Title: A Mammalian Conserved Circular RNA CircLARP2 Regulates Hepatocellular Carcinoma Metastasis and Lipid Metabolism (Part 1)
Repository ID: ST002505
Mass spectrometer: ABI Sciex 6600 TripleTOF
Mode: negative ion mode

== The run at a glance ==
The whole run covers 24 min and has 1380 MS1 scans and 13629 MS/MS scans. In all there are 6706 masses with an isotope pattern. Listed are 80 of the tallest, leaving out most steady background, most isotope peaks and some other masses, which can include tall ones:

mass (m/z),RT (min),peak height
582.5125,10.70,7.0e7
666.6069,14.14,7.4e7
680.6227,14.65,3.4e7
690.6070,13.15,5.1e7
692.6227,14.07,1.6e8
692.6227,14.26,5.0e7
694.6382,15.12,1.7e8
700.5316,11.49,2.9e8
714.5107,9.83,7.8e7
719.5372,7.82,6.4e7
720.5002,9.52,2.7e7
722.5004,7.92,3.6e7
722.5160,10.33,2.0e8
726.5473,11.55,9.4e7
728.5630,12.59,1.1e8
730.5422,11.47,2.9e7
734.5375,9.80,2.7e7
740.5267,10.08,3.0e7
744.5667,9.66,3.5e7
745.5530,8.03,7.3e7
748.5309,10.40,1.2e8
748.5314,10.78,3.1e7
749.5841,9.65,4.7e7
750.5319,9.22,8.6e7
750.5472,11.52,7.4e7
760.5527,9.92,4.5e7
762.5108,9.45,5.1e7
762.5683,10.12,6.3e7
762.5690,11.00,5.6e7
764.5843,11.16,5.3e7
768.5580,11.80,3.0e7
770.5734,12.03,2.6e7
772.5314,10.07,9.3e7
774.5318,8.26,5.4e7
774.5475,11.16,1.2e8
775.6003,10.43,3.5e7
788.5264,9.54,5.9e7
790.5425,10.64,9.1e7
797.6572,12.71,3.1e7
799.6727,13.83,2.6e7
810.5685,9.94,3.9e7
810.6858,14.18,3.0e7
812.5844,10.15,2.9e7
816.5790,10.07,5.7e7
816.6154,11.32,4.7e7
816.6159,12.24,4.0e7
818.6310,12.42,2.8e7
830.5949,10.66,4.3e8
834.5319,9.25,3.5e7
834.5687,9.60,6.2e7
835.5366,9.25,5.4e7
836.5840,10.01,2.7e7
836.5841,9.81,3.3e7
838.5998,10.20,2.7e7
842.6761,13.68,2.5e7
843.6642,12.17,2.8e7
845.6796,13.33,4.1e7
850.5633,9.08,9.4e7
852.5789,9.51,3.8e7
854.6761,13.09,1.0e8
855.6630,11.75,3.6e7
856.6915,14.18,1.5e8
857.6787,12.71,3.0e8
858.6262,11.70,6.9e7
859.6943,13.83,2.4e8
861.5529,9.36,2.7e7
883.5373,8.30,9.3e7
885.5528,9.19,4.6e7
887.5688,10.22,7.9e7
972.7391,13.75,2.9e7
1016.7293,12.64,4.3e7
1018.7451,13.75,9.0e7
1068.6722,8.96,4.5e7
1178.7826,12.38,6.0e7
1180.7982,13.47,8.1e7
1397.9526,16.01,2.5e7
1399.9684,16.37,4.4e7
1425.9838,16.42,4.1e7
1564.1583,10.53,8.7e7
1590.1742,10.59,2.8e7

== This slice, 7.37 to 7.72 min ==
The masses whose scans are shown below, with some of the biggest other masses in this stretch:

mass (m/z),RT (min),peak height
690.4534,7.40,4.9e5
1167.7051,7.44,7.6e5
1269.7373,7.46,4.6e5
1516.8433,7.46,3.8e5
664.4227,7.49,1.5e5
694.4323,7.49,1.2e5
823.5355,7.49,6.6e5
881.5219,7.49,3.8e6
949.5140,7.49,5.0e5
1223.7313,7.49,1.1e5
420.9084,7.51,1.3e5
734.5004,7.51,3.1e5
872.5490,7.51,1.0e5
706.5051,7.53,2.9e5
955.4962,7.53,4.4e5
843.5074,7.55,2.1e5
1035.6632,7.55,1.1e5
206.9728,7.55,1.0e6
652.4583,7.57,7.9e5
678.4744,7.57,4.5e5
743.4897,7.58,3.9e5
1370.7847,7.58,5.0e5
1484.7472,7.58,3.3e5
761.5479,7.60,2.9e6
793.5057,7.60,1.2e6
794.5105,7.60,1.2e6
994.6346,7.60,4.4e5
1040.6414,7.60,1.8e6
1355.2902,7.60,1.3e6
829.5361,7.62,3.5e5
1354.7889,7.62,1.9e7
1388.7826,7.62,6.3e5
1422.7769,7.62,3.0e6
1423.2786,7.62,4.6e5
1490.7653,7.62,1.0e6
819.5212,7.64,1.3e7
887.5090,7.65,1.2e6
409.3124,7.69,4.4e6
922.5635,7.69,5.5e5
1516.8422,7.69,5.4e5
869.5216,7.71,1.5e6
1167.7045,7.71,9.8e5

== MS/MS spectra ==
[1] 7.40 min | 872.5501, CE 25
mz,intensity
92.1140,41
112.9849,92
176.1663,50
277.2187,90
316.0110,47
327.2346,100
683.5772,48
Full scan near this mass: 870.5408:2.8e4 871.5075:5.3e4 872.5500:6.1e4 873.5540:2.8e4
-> A weak lead: PC 40:9, C48H78NO8P, [M+HCOO]-. This scan alone may not settle the call.
Peak formulas, by exact mass: 176.1663 C9H22NO2- | 277.2187 C18H29O2- | 327.2346 C22H31O2- | 683.5772 C48H75O2-

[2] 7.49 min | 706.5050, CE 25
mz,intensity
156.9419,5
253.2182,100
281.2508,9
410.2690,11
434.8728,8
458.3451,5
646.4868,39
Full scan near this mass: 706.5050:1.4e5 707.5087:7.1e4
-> A weak lead: PC O-28:1, C36H72NO7P, [M+HCOO]-.
Peak formulas, by exact mass: 253.2182 C16H29O2- | 410.2690 C19H41NO6P-

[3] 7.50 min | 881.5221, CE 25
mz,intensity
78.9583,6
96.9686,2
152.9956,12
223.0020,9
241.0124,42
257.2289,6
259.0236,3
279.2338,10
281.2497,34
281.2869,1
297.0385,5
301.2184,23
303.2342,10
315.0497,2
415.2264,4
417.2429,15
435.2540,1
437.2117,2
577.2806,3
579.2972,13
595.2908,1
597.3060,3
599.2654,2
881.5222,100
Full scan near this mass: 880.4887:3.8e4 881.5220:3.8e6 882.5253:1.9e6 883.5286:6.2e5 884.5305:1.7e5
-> Lipid: PI 38:6 (C47H79O13P, [M-H]-).
Peak formulas, by exact mass: 152.9956 C3H6O5P- | 223.0020 C6H8O7P- | 241.0124 C6H10O8P- | 257.2289 C19H29- | 259.0236 C6H12O9P- | 279.2338 C18H31O2- | 281.2497 C18H33O2- | 297.0385 C9H14O9P- | 301.2184 C20H29O2- | 303.2342 C20H31O2- | 315.0497 C9H16O10P- | 415.2264 C21H36O6P- | 417.2429 C21H38O6P- | 437.2117 C23H34O6P- | 577.2806 C27H46O11P- | 579.2972 C27H48O11P- | 597.3060 C27H50O12P- | 599.2654 C29H44O11P- | 881.5222 precursor

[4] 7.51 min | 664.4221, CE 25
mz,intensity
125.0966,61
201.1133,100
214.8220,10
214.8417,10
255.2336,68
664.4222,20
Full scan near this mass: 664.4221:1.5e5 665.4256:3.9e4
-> Likely formula C33H64NO10P ([M-H]-, ion C33H63NO10P-). Likely class: Glycerophospholipids.
Peak formulas, by exact mass: 125.0966 C8H13O- | 201.1133 C10H17O4- | 255.2336 C16H31O2- | 664.4222 precursor

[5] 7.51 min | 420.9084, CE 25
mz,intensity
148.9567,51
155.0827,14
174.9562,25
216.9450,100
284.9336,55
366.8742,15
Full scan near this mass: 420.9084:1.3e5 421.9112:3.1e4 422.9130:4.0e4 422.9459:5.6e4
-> Likely inorganic or metal-containing ion.

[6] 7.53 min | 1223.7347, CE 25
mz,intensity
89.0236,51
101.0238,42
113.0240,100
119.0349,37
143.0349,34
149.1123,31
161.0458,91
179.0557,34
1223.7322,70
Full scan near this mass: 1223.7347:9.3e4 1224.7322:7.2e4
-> Ion formula probably C60H107N2O23-.
Peak formulas, by exact mass: 101.0238 C4H5O3- | 113.0240 C5H5O3- | 119.0349 C4H7O4- | 143.0349 C6H7O4- | 161.0458 C6H9O5- | 179.0557 C6H11O6- | 1223.7322 precursor

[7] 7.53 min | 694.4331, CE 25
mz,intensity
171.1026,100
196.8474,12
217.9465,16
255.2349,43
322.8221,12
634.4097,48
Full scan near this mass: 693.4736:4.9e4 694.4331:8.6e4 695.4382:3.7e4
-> [M+HCOO]- of PC 25:1;O, C33H64NO9P.
Peak formulas, by exact mass: 171.1026 C9H15O3- | 634.4097 C32H61NO9P- (C2H4O2 lost)

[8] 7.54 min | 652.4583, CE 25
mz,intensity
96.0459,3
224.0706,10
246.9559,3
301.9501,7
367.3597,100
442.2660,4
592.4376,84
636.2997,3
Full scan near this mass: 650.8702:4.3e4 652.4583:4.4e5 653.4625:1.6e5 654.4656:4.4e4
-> lysophosphatidylcholine; LPC 24:0; C32H66NO7P; [M+HCOO]-. The spectrum gives chain length, not branching or attachment site.
Peak formulas, by exact mass: 224.0706 C7H15NO5P- | 367.3597 C24H47O2- | 592.4376 C31H63NO7P- (C2H4O2 lost)

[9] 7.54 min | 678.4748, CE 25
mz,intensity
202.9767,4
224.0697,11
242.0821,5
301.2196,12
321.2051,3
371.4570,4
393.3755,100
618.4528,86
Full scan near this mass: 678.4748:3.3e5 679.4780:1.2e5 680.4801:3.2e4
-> A weak lead: LPC 26:1, C34H68NO7P, [M+HCOO]-.
Peak formulas, by exact mass: 224.0697 C7H15NO5P- | 242.0821 C14H12NO3- | 393.3755 C26H49O2- | 618.4528 C33H65NO7P- (C2H4O2 lost)

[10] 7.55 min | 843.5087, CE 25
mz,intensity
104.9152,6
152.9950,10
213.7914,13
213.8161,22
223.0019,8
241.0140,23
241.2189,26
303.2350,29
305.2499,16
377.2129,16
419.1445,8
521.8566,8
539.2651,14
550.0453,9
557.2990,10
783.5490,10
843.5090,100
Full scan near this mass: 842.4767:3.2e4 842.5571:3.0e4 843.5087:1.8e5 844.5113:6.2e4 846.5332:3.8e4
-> [M-H]- of PI 15:0_20:4, C44H77O13P (rule-based lipid annotation).
Peak formulas, by exact mass: 223.0019 C6H8O7P- | 241.2189 C15H29O2- | 305.2499 C20H33O2- | 377.2129 C25H29O3- | 539.2651 C24H44O11P- | 843.5090 precursor

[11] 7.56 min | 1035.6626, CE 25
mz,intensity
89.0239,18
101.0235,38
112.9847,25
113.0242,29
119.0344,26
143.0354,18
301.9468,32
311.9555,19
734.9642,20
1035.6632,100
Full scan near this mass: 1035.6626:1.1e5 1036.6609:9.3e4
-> Ion formula probably C52H95N2O18-.

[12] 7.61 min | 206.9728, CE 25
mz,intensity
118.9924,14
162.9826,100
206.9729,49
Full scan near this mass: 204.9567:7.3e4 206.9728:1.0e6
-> Likely inorganic or metal-containing ion. This scan alone may not settle the call.

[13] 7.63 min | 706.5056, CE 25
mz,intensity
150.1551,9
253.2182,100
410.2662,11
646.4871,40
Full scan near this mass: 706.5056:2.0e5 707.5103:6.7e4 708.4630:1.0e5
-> The ion is C37H73NO9P-. This scan alone may not settle the call.
Peak formulas, by exact mass: 253.2182 C16H29O2-

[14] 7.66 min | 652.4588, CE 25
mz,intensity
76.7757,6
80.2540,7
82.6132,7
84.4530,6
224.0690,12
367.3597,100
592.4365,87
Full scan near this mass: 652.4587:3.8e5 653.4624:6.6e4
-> A weak lead: LPC 24:0, C32H66NO7P, [M+HCOO]-.
Peak formulas, by exact mass: 224.0690 C11H12O5-• | 367.3597 C24H47O2- | 592.4365 C31H63NO7P- (C2H4O2 lost)

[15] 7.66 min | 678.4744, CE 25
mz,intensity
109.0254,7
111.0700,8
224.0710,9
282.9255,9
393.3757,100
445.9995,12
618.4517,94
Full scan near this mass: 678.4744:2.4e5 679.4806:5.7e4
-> A weak lead: LPC 26:1, C34H68NO7P, [M+HCOO]-.
Peak formulas, by exact mass: 224.0710 C7H15NO5P- | 393.3757 C26H49O2- | 618.4517 C33H65NO7P- (C2H4O2 lost)

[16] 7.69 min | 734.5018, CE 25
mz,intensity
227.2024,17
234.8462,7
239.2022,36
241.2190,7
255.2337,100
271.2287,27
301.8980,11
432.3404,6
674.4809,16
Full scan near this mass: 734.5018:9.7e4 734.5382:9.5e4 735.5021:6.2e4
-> phosphatidylcholine; PC 14:0_15:1; C37H72NO8P; [M+HCOO]-. Chain lengths come from the fragments; sn-positions and double-bond positions are open.
Peak formulas, by exact mass: 227.2024 C14H27O2- | 239.2022 C15H27O2- | 241.2190 C15H29O2- | 255.2337 C16H31O2- | 271.2287 C16H31O3- | 674.4809 C36H69NO8P- (C2H4O2 lost)

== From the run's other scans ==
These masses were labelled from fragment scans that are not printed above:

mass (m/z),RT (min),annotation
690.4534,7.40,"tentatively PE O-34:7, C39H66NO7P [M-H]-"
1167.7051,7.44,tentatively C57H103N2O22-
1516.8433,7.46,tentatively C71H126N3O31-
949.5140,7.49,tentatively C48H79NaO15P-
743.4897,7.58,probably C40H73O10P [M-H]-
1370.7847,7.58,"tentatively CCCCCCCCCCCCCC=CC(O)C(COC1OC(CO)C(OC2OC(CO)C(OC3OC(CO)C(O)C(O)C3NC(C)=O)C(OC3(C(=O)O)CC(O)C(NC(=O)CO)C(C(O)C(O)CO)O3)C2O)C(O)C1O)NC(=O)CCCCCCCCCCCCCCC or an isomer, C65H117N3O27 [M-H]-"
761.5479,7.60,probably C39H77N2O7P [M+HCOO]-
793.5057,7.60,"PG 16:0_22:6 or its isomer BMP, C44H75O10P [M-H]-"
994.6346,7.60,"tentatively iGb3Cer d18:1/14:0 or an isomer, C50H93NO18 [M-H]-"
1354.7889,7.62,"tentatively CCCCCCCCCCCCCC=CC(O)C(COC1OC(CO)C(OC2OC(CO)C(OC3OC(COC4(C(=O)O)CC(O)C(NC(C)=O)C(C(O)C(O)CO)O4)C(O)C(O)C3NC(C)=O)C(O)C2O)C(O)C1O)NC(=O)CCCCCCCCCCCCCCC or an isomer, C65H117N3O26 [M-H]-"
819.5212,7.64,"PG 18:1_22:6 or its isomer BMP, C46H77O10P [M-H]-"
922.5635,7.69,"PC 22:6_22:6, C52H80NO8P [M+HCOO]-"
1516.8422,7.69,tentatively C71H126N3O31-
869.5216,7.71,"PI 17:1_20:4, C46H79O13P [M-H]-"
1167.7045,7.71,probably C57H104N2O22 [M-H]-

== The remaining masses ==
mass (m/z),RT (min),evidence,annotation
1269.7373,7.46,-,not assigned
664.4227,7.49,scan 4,probably C33H64NO10P [M-H]-
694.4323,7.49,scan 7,"PC 25:1;O, C33H64NO9P [M+HCOO]-"
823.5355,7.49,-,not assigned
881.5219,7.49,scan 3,"PI 38:6, C47H79O13P [M-H]-"
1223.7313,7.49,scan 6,tentatively C60H107N2O23-
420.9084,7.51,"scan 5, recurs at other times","probably an inorganic or metal-containing ion (perhaps background, or a peak's tail)"
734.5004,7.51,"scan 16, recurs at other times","PC 14:0_15:1, C37H72NO8P [M+HCOO]- (perhaps background, or a peak's tail)"
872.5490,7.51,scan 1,"tentatively PC 40:9, C48H78NO8P [M+HCOO]-"
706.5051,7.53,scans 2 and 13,"tentatively PC O-28:1, C36H72NO7P [M+HCOO]-"
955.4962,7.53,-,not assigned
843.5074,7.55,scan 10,"PI 15:0_20:4, C44H77O13P [M-H]-"
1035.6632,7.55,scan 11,tentatively C52H95N2O18-
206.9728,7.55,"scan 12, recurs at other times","probably an inorganic or metal-containing ion (perhaps background, or a peak's tail)"
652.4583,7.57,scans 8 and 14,"LPC 24:0, C32H66NO7P [M+HCOO]-"
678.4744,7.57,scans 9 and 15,"tentatively LPC 26:1, C34H68NO7P [M+HCOO]-"
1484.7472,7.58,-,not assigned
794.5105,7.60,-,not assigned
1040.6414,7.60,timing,probably [M+HCOO]- of the molecule that gives 994.6346 (tentatively iGb3Cer d18:1/14:0 or an isomer)
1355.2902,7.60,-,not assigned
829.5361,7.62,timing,probably [M+HCOO+HCOONa]- of the molecule that gives 761.5479 (C39H77N2O7P)
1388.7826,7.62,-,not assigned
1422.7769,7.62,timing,probably [M-H+HCOONa]- of the molecule that gives 1354.7889 (C65H117N3O26)
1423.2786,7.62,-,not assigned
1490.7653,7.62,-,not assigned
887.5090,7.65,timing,probably [M-H+HCOONa]- of the molecule that gives 819.5212 (PG 18:1_22:6 or its isomer BMP)
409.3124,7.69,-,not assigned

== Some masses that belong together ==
- At 7.60 min, 2 masses probably come from one molecule, tentatively iGb3Cer d18:1/14:0 or an isomer (C50H93NO18): 994.6346 [M-H]- and 1040.6414 [M+HCOO]-.
- At 7.60 min, 2 masses probably come from one molecule, C39H77N2O7P: 761.5479 [M+HCOO]- and 829.5361 [M+HCOO+HCOONa]-.
- At 7.62 min, 2 masses probably come from one molecule, tentatively CCCCCCCCCCCCCC=CC(O)C(COC1OC(CO)C(OC2OC(CO)C(OC3OC(COC4(C(=O)O)CC(O)C(NC(C)=O)C(C(O)C(O)CO)O4)C(O)C(O)C3NC(C)=O)C(O)C2O)C(O)C1O)NC(=O)CCCCCCCCCCCCCCC or an isomer (C65H117N3O26): 1354.7889 [M-H]- and 1422.7769 [M-H+HCOONa]-.
- At 7.64 min, 2 masses probably come from one molecule, PG 18:1_22:6 or its isomer BMP (C46H77O10P): 819.5212 [M-H]- and 887.5090 [M-H+HCOONa]-.